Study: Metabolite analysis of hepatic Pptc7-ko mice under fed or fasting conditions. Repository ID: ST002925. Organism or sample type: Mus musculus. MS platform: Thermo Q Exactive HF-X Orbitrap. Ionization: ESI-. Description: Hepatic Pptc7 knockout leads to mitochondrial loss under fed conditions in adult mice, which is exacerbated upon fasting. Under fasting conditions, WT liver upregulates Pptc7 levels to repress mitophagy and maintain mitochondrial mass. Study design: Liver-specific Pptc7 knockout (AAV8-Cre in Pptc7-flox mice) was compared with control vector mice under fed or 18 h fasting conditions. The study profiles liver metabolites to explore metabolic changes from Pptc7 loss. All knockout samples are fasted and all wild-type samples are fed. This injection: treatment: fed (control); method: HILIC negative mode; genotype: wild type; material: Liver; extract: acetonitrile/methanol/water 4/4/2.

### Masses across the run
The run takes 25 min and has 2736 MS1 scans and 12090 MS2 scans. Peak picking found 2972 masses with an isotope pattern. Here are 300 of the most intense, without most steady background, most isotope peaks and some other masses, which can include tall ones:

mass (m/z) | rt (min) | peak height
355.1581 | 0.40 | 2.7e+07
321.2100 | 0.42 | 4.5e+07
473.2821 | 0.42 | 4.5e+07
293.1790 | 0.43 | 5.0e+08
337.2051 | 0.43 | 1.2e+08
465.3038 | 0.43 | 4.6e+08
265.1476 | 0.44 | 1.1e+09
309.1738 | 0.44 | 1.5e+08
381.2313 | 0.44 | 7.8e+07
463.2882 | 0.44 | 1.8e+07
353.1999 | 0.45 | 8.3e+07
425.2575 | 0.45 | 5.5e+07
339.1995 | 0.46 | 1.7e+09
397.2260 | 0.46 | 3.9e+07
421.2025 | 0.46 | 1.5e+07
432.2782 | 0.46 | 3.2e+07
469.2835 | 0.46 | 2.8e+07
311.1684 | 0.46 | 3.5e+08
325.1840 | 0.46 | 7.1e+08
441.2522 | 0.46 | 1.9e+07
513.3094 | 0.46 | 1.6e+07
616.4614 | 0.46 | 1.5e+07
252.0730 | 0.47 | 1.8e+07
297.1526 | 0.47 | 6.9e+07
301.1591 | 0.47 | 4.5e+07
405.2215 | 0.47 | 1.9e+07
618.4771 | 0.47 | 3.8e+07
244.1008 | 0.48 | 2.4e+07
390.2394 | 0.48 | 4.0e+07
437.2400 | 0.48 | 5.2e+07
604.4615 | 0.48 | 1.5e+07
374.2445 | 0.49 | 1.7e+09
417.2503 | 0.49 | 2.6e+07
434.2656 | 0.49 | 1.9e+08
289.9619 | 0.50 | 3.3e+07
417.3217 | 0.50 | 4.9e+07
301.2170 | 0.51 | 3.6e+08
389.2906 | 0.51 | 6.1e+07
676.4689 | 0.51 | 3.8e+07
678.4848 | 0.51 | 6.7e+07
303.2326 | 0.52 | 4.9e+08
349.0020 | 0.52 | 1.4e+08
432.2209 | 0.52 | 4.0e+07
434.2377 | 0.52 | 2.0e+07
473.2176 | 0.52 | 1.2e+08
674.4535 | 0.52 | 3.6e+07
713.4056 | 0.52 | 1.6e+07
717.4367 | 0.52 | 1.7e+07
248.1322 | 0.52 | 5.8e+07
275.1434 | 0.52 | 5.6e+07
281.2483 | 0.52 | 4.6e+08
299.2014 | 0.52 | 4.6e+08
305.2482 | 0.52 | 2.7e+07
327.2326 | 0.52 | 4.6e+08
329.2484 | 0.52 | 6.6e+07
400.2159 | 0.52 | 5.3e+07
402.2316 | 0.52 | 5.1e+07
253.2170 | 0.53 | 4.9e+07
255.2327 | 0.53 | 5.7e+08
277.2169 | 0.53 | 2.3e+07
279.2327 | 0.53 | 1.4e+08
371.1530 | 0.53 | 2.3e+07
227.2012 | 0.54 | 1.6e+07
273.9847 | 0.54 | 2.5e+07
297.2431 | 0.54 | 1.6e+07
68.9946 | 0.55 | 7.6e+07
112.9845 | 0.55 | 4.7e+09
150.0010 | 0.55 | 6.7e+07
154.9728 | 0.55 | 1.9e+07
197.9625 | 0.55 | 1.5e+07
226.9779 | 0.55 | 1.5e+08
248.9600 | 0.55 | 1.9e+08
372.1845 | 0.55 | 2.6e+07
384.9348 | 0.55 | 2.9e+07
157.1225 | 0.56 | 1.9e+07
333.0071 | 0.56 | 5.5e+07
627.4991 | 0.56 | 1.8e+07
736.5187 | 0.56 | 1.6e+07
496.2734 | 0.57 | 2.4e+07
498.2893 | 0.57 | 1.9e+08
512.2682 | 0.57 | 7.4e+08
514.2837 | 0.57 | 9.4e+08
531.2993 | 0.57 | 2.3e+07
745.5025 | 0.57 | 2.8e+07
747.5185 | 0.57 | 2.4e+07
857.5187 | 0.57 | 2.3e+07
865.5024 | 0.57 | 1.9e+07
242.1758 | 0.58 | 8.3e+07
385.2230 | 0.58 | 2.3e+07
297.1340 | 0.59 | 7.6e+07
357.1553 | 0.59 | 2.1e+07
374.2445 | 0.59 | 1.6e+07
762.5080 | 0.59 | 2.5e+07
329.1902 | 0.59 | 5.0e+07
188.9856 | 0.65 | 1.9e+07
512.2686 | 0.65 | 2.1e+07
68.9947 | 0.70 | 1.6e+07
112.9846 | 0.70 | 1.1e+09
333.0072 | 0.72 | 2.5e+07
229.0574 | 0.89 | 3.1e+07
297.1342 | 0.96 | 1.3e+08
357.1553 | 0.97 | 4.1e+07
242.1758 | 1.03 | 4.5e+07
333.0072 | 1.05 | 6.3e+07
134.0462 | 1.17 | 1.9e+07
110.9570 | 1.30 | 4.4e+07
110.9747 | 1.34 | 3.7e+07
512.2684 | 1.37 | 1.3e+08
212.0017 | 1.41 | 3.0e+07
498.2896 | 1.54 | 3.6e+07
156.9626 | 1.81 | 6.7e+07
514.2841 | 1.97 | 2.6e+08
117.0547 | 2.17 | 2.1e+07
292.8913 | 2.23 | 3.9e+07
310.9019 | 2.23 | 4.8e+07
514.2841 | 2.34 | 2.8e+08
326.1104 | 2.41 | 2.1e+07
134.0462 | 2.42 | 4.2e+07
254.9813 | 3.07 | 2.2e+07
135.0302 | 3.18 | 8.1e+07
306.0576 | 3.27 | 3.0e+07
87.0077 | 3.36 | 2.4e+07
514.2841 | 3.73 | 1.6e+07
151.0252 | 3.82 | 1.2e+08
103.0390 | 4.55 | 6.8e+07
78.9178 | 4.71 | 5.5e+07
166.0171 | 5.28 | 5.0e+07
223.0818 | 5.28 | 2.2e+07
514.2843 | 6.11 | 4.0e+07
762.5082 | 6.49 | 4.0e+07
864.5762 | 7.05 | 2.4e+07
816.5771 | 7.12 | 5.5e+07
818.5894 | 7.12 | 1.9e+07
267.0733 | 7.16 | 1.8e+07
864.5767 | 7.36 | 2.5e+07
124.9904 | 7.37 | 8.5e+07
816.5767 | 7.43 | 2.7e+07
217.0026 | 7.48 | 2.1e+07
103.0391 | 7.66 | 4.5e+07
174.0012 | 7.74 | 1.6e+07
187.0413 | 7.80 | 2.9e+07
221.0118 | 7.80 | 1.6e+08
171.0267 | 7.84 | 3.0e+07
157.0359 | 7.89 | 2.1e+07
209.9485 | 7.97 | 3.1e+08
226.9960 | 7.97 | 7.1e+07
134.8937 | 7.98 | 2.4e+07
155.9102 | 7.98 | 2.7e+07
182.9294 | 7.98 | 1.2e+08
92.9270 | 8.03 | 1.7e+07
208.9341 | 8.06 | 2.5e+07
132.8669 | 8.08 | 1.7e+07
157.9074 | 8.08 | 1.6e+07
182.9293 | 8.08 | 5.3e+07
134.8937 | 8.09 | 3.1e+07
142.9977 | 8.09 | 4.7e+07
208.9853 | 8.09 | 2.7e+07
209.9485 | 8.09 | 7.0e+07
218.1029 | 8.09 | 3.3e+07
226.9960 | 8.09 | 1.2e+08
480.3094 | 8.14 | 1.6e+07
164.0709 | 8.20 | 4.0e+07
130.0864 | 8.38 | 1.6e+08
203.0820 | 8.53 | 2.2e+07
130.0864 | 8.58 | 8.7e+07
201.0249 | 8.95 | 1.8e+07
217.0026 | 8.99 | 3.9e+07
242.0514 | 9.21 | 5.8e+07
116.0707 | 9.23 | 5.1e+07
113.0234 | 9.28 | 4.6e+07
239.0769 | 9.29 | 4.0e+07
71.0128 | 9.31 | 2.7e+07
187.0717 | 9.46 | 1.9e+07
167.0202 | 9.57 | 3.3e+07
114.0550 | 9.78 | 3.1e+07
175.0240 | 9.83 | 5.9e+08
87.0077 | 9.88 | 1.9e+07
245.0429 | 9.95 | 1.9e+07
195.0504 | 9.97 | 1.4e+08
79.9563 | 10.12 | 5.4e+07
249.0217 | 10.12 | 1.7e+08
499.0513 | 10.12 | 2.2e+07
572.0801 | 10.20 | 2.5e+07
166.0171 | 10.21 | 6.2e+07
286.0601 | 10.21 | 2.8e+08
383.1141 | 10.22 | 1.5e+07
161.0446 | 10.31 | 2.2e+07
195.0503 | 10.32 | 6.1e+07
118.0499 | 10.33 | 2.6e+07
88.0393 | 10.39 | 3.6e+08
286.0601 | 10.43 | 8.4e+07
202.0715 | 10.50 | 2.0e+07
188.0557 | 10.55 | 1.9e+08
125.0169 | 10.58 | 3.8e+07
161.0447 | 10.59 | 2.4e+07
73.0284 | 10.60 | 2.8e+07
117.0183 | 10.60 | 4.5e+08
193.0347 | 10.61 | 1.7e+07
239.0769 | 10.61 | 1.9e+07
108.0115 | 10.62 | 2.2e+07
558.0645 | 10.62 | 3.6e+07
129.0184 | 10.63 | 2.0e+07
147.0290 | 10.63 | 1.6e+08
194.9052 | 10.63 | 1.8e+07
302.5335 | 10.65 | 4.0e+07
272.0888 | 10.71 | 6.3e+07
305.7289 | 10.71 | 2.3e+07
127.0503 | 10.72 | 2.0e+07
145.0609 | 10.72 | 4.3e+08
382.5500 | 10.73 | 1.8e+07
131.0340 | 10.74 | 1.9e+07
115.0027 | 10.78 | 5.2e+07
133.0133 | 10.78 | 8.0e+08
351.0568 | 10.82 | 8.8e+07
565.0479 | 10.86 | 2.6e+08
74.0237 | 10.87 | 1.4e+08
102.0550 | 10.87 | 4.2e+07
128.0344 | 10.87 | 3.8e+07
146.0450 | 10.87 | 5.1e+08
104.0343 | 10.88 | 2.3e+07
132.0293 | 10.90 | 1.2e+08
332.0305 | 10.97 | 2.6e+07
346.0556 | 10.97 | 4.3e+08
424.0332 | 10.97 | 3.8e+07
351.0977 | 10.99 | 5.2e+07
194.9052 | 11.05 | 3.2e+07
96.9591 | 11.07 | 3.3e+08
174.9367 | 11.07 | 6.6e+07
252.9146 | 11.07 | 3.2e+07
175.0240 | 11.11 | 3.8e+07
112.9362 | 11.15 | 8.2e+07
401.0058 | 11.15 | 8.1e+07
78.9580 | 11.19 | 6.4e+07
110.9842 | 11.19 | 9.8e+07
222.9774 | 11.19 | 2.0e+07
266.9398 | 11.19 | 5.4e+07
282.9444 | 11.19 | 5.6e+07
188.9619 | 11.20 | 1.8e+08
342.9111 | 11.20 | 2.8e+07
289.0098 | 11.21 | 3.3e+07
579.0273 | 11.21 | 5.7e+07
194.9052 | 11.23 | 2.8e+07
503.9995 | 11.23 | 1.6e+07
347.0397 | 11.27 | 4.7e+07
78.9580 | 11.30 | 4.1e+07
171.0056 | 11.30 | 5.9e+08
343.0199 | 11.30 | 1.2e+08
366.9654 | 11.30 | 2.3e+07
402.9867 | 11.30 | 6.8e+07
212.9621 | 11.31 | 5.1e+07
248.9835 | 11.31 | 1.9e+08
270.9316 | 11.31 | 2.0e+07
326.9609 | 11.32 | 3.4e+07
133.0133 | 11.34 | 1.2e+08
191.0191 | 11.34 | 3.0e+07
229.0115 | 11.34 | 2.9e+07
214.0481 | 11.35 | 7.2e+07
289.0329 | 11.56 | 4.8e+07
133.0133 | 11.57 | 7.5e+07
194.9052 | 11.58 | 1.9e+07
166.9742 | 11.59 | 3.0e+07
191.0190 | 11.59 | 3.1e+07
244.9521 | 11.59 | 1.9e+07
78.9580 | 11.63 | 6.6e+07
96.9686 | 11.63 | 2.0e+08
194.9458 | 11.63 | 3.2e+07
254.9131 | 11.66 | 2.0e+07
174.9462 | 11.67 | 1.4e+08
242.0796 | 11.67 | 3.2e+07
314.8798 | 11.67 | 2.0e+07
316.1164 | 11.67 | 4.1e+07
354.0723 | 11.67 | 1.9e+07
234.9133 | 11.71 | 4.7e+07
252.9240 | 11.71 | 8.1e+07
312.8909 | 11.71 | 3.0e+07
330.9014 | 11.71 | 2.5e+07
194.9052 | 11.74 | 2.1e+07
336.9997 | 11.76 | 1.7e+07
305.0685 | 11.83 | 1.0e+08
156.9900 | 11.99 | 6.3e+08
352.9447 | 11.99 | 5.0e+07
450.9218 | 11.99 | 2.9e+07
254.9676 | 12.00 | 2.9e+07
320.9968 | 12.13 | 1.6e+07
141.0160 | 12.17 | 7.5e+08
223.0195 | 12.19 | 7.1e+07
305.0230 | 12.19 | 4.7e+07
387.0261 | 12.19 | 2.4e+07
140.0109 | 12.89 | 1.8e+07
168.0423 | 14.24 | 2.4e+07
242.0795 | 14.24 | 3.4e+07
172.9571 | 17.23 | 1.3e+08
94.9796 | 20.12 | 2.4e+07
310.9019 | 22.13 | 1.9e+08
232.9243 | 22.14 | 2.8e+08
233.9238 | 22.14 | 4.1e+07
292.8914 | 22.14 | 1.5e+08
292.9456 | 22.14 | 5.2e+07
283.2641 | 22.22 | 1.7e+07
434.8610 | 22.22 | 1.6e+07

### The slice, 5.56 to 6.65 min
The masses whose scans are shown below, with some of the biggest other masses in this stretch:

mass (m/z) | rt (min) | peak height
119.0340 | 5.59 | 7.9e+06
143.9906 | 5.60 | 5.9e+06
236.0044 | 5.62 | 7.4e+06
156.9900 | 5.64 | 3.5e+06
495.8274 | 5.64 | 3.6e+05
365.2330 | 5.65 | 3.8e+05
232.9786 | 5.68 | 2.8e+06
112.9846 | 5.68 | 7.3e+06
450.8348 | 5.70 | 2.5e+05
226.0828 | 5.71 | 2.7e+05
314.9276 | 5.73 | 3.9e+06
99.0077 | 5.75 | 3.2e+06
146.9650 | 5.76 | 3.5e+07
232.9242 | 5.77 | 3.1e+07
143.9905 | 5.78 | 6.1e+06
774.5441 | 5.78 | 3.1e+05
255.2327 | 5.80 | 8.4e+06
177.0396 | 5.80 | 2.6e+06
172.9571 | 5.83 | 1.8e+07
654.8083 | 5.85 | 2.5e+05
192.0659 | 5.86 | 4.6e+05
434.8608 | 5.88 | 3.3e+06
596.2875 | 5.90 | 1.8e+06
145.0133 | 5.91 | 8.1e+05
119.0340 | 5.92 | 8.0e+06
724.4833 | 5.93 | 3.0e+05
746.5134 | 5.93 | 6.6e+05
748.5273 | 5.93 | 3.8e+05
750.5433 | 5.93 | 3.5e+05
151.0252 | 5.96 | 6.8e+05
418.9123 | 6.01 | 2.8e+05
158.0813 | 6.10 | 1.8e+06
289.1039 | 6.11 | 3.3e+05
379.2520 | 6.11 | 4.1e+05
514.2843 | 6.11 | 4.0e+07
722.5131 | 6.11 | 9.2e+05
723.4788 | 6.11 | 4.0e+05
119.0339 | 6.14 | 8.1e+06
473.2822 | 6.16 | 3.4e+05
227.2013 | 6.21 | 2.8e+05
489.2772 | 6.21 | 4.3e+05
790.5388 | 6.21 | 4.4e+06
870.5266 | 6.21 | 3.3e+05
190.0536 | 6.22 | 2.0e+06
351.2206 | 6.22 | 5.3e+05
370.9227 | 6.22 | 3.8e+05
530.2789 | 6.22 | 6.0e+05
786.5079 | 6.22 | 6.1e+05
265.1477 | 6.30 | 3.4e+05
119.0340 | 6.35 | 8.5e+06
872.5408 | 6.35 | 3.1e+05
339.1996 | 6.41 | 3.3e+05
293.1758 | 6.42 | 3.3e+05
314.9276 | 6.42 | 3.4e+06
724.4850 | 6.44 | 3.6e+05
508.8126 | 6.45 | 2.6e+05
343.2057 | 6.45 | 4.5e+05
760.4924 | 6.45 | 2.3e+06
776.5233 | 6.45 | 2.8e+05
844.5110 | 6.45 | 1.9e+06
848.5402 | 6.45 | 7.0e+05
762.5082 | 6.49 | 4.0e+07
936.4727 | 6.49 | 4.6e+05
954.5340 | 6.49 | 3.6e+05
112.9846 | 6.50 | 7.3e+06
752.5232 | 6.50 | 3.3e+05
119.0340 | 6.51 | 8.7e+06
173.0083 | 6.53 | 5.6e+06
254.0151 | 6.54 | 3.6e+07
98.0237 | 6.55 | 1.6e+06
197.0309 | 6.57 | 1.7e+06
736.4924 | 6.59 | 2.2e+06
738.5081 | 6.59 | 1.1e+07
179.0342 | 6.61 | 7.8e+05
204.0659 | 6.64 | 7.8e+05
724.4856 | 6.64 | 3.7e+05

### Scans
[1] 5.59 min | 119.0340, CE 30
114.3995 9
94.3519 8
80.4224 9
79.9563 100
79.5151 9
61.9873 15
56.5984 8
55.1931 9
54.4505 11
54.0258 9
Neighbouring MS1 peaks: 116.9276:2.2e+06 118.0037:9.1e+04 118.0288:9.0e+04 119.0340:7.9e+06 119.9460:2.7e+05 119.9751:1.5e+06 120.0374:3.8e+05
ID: Best ion formula, uncertain: C4H7O4-. This scan alone may not settle the call. Much of the strong signal is not assigned to this ion.

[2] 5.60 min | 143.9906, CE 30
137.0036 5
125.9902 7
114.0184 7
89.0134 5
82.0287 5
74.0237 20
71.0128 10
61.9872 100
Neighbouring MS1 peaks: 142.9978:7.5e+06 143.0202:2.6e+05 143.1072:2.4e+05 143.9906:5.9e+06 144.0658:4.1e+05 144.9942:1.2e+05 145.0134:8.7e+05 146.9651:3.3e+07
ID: Formula: undetermined. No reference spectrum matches.

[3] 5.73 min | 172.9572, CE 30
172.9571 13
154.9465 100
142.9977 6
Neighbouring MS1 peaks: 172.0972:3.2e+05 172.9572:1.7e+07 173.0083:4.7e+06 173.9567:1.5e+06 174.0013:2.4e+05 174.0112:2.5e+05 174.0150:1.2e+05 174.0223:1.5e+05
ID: Reads as inorganic or metal-containing ion. Estimated probability 0.80.

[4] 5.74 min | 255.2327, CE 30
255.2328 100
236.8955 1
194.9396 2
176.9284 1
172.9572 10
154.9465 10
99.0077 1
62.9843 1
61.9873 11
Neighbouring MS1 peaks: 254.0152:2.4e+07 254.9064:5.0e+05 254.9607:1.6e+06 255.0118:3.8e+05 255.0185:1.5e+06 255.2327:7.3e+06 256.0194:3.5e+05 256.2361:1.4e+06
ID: The ion is C16H31O2-. This scan alone may not settle the call.

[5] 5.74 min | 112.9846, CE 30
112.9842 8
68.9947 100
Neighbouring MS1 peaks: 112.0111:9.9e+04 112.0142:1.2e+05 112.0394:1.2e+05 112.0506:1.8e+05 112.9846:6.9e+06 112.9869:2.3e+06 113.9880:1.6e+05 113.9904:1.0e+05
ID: [M-H]- of C2HF3O2, probably Trifluoroacetic acid, O=C(O)C(F)(F)F. Estimated probability 0.77. Likely class: Carboxylic acids and derivatives. This scan alone may not settle the call.
Peak assignments: 68.9947 CF3- loss of CO2 | 112.9842 C2F3O2- (precursor)
Candidates for C2HF3O2 [M-H]-, with the chance of each: Trifluoroacetic acid, O=C(O)C(F)(F)F (0.77) | not listed (0.23)

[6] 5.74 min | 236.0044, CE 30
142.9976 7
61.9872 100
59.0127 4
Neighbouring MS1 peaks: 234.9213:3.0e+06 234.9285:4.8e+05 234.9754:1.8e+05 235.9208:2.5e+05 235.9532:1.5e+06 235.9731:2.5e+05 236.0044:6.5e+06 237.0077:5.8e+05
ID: Tentative formulas, best first: C6H6NO9- 0.58; C7H10NO4S2- 0.41. Assuming C6H6NO9-: assigned ions: 142.9976 C5H3O5-, 59.0127 C2H3O2-. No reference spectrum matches.

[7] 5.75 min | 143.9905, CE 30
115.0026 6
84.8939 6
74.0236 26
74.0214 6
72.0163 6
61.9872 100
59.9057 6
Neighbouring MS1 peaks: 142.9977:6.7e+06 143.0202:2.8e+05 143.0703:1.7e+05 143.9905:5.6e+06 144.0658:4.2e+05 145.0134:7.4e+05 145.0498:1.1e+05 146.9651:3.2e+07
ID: Formula: undetermined. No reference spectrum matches.

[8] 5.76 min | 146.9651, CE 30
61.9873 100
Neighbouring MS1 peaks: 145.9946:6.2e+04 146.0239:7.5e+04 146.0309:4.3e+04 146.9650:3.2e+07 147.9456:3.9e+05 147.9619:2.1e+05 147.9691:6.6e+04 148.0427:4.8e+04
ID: Reads as inorganic or metal-containing ion. Estimated probability 0.65.

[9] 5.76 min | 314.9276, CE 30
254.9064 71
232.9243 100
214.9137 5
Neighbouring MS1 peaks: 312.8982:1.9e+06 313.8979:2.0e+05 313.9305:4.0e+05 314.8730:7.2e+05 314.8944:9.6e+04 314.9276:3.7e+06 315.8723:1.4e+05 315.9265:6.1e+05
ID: Reads as inorganic or metal-containing ion. Estimated probability 0.80.

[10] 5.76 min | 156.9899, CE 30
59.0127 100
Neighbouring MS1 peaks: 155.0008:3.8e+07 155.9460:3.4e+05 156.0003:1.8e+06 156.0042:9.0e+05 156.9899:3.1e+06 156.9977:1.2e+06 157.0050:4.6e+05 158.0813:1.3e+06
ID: Precursor loses H3PO4 to 59.0127. Formula: undetermined. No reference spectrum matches.

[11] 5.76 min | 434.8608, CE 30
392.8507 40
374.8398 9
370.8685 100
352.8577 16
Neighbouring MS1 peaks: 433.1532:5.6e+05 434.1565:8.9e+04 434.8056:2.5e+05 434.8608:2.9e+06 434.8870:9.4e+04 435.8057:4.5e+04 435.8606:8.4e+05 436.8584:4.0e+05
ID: Reads as inorganic or metal-containing ion. Estimated probability 0.80.

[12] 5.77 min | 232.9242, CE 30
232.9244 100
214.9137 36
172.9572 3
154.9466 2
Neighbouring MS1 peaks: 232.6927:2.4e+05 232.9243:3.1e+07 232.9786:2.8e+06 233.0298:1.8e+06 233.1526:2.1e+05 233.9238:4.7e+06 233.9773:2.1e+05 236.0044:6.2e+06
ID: Reads as inorganic or metal-containing ion. Estimated probability 0.80.

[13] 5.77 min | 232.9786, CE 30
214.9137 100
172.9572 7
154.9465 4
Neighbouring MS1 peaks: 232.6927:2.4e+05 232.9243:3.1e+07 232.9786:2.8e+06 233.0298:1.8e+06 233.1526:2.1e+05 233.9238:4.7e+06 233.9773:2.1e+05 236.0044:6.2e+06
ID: Reads as inorganic or metal-containing ion. Estimated probability 0.80. The spectrum may be mixed.

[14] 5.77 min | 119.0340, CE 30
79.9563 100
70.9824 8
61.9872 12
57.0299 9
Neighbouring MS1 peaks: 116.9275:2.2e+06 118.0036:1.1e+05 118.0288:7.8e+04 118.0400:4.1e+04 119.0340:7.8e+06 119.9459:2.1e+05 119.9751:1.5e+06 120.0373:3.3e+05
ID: Best ion formula, uncertain: C4H7O4-. This scan alone may not settle the call. Much of the strong signal is not assigned to this ion.

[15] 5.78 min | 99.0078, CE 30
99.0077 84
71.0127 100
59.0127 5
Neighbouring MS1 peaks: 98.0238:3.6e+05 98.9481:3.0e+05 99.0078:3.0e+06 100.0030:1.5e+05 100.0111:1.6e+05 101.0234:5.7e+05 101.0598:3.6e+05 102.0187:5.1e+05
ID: Ion C4H3O3-, likely [M-H]- of C4H4O3; structure open. Estimated probability 0.84.
Peak assignments: 71.0127 C3H3O2- loss of CO | 99.0077 C4H3O3- (precursor)
Candidates for C4H4O3 [M-H]-, with the chance of each: 2-(hydroxymethylidene)propanedial, O=CC(C=O)=CO (0.17) | not listed (0.83)

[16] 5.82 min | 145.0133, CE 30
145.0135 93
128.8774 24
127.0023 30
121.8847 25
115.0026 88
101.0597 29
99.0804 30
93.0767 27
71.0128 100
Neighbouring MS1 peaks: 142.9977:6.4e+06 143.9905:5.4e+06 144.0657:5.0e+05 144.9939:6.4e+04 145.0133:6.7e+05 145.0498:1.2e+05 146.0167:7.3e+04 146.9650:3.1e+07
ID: Precursor loses H2O to 127.0023, CH2O to 115.0026, C2H2O3 to 71.0128. Tentative formulas, best first: C5H5O5- 0.95. Assuming C5H5O5-: fragments: 127.0023 C5H3O4-, 115.0026 C4H3O4-, 71.0128 C3H3O2-. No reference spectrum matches.

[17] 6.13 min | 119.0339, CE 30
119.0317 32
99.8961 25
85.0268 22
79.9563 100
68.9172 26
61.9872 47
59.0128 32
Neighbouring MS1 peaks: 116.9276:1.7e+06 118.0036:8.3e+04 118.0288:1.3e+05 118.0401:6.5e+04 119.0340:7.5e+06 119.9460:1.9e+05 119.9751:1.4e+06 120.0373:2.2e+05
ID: Precursor loses C2H4O2 to 59.0128. Formula: undetermined. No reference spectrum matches.

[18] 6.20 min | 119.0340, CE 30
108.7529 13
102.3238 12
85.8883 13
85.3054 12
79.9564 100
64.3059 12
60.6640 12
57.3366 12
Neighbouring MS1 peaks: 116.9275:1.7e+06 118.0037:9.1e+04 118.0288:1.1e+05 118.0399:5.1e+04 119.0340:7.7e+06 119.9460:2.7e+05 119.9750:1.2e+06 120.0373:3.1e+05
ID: Best ion formula, uncertain: C4H7O4-. This scan alone may not settle the call. Much of the strong signal is not assigned to this ion.

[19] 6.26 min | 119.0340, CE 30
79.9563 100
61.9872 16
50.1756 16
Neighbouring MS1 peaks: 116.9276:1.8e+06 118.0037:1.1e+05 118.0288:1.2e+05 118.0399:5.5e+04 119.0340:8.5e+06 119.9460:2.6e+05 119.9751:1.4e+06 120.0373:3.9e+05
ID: Best ion formula, uncertain: C4H7O4-. This scan alone may not settle the call. Much of the strong signal is not assigned to this ion.

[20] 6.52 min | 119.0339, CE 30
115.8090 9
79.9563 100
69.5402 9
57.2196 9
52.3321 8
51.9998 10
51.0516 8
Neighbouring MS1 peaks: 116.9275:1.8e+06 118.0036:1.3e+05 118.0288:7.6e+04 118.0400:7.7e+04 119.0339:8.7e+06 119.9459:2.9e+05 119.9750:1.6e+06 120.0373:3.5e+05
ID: Best ion formula, uncertain: C4H7O4-. This scan alone may not settle the call. Much of the strong signal is not assigned to this ion.

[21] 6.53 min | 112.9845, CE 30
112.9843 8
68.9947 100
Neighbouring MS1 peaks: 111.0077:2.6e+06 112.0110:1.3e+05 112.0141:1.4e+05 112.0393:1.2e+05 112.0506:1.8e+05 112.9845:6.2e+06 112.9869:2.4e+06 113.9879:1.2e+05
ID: Tentatively Trifluoroacetic acid, O=C(O)C(F)(F)F or a related isomer (C2HF3O2, [M-H]-). Estimated probability 0.52. Likely class: Carboxylic acids and derivatives.
Peak assignments: 68.9947 CF3- loss of CO2 | 112.9843 C2F3O2- (precursor)
Candidates for C2HF3O2 [M-H]-, with the chance of each: Trifluoroacetic acid, O=C(O)C(F)(F)F (0.49) | not listed (0.51)

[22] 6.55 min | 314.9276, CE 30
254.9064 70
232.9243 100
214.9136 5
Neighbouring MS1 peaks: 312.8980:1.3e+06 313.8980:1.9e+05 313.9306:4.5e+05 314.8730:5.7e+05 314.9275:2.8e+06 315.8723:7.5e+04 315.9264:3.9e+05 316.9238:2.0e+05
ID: Reads as inorganic or metal-containing ion. Estimated probability 0.80.

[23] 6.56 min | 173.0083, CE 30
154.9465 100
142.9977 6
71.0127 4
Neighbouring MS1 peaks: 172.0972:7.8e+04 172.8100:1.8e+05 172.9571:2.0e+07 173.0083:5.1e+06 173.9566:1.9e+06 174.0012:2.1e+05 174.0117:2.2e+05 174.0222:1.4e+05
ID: Best ion formula, uncertain: C6H5O6-. Possibly formed in the source. Much of the strong signal is not assigned to this ion. The spectrum may be mixed.

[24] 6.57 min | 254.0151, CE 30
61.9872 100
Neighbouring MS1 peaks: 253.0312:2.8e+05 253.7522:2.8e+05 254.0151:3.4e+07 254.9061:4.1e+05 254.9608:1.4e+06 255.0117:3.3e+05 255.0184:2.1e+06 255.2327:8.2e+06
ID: Best ion formula, uncertain: C6H8NO10-. Estimated probability 0.51.

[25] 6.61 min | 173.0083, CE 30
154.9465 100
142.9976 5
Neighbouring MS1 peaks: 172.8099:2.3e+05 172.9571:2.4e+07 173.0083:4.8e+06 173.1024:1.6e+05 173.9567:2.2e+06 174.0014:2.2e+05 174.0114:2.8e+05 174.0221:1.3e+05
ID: Best ion formula, uncertain: C6H5O6-. Possibly formed in the source. Much of the strong signal is not assigned to this ion. The spectrum may be mixed.

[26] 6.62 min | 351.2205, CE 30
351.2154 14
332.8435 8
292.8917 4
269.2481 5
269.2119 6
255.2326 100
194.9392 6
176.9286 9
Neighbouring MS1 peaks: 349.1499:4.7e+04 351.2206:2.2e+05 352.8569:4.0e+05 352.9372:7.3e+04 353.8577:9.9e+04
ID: Tentative formulas, best first: C17H35O5S- 0.34. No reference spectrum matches.

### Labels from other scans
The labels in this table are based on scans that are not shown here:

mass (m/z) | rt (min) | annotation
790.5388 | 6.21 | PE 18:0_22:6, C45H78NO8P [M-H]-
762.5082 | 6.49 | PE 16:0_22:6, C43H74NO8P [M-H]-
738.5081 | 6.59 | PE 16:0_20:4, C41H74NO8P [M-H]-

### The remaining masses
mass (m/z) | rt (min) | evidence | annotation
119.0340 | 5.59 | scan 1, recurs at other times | tentatively C4H7O4- (the spectrum may be mixed) (perhaps background, or a peak's tail)
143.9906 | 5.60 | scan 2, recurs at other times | unlabelled (perhaps background, or a peak's tail)
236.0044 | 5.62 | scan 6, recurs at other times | unlabelled (perhaps background, or a peak's tail)
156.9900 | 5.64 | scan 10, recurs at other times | unlabelled (perhaps background, or a peak's tail)
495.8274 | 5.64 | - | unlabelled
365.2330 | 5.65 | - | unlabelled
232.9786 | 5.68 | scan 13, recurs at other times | probably an inorganic or metal-containing ion (perhaps background, or a peak's tail)
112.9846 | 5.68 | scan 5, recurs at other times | likely Trifluoroacetic acid, C2HF3O2 [M-H]-, usually a lab contaminant (perhaps background, or a peak's tail)
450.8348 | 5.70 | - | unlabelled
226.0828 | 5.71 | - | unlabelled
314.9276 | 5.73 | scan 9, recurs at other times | probably an inorganic or metal-containing ion (perhaps background, or a peak's tail)
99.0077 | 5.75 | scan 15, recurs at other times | probably C4H4O3 [M-H]- (perhaps background, or a peak's tail)
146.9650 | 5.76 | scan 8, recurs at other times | probably an inorganic or metal-containing ion (perhaps background, or a peak's tail)
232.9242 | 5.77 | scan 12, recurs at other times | probably an inorganic or metal-containing ion (perhaps background, or a peak's tail)
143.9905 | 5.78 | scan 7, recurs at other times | unlabelled (perhaps background, or a peak's tail)
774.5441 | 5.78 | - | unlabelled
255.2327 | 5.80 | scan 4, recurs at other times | probably C16H31O2- (perhaps background, or a peak's tail)
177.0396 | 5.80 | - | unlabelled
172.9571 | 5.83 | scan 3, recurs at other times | probably an inorganic or metal-containing ion (perhaps background, or a peak's tail)
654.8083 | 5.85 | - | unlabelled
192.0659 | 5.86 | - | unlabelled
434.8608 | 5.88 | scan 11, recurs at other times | probably an inorganic or metal-containing ion (perhaps background, or a peak's tail)
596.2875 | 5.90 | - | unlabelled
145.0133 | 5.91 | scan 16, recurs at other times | unlabelled (perhaps background, or a peak's tail)
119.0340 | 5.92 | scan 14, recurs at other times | tentatively C4H7O4- (the spectrum may be mixed) (perhaps background, or a peak's tail)
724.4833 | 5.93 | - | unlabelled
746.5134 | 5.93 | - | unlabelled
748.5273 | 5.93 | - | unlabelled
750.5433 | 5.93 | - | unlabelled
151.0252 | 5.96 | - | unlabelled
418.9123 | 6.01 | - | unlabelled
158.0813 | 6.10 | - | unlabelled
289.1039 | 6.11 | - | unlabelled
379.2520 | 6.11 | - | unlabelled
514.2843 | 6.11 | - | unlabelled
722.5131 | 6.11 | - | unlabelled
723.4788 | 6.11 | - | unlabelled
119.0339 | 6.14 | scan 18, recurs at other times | tentatively C4H7O4- (the spectrum may be mixed) (perhaps background, or a peak's tail)
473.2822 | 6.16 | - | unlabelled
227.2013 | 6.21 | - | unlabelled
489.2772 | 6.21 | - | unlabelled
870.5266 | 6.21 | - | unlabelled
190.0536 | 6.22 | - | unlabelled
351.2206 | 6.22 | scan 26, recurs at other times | unlabelled (perhaps background, or a peak's tail)
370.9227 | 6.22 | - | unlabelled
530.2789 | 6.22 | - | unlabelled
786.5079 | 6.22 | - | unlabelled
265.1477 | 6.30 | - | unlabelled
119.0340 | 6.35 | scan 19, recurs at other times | tentatively C4H7O4- (the spectrum may be mixed) (perhaps background, or a peak's tail)
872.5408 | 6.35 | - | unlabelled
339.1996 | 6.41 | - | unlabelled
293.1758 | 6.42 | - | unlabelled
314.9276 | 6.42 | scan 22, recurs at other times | probably an inorganic or metal-containing ion (perhaps background, or a peak's tail)
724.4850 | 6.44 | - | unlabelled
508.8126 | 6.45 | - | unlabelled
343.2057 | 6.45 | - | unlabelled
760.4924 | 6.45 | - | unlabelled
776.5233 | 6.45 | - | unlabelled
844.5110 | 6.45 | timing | probably [M-H+CH3COONa]- of the molecule that gives 762.5082 (PE 16:0_22:6)
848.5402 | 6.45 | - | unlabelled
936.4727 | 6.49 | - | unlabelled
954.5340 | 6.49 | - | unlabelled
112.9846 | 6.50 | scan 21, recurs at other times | tentatively Trifluoroacetic acid or an isomer, C2HF3O2 [M-H]-, usually a lab contaminant (perhaps background, or a peak's tail)
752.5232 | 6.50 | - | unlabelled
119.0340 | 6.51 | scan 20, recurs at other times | tentatively C4H7O4- (the spectrum may be mixed) (perhaps background, or a peak's tail)
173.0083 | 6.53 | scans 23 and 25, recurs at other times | tentatively C6H5O6- (the spectrum may be mixed) (perhaps background, or a peak's tail)
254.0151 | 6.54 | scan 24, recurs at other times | tentatively C6H8NO10- (perhaps background, or a peak's tail)
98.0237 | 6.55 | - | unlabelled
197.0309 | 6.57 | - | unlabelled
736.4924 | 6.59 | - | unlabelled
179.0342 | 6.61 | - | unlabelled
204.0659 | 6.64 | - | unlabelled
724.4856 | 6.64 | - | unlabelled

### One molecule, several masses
- At 6.49 min, 2 masses probably come from one molecule, PE 16:0_22:6 (C43H74NO8P): 762.5082 [M-H]- and 844.5110 [M-H+CH3COONa]-.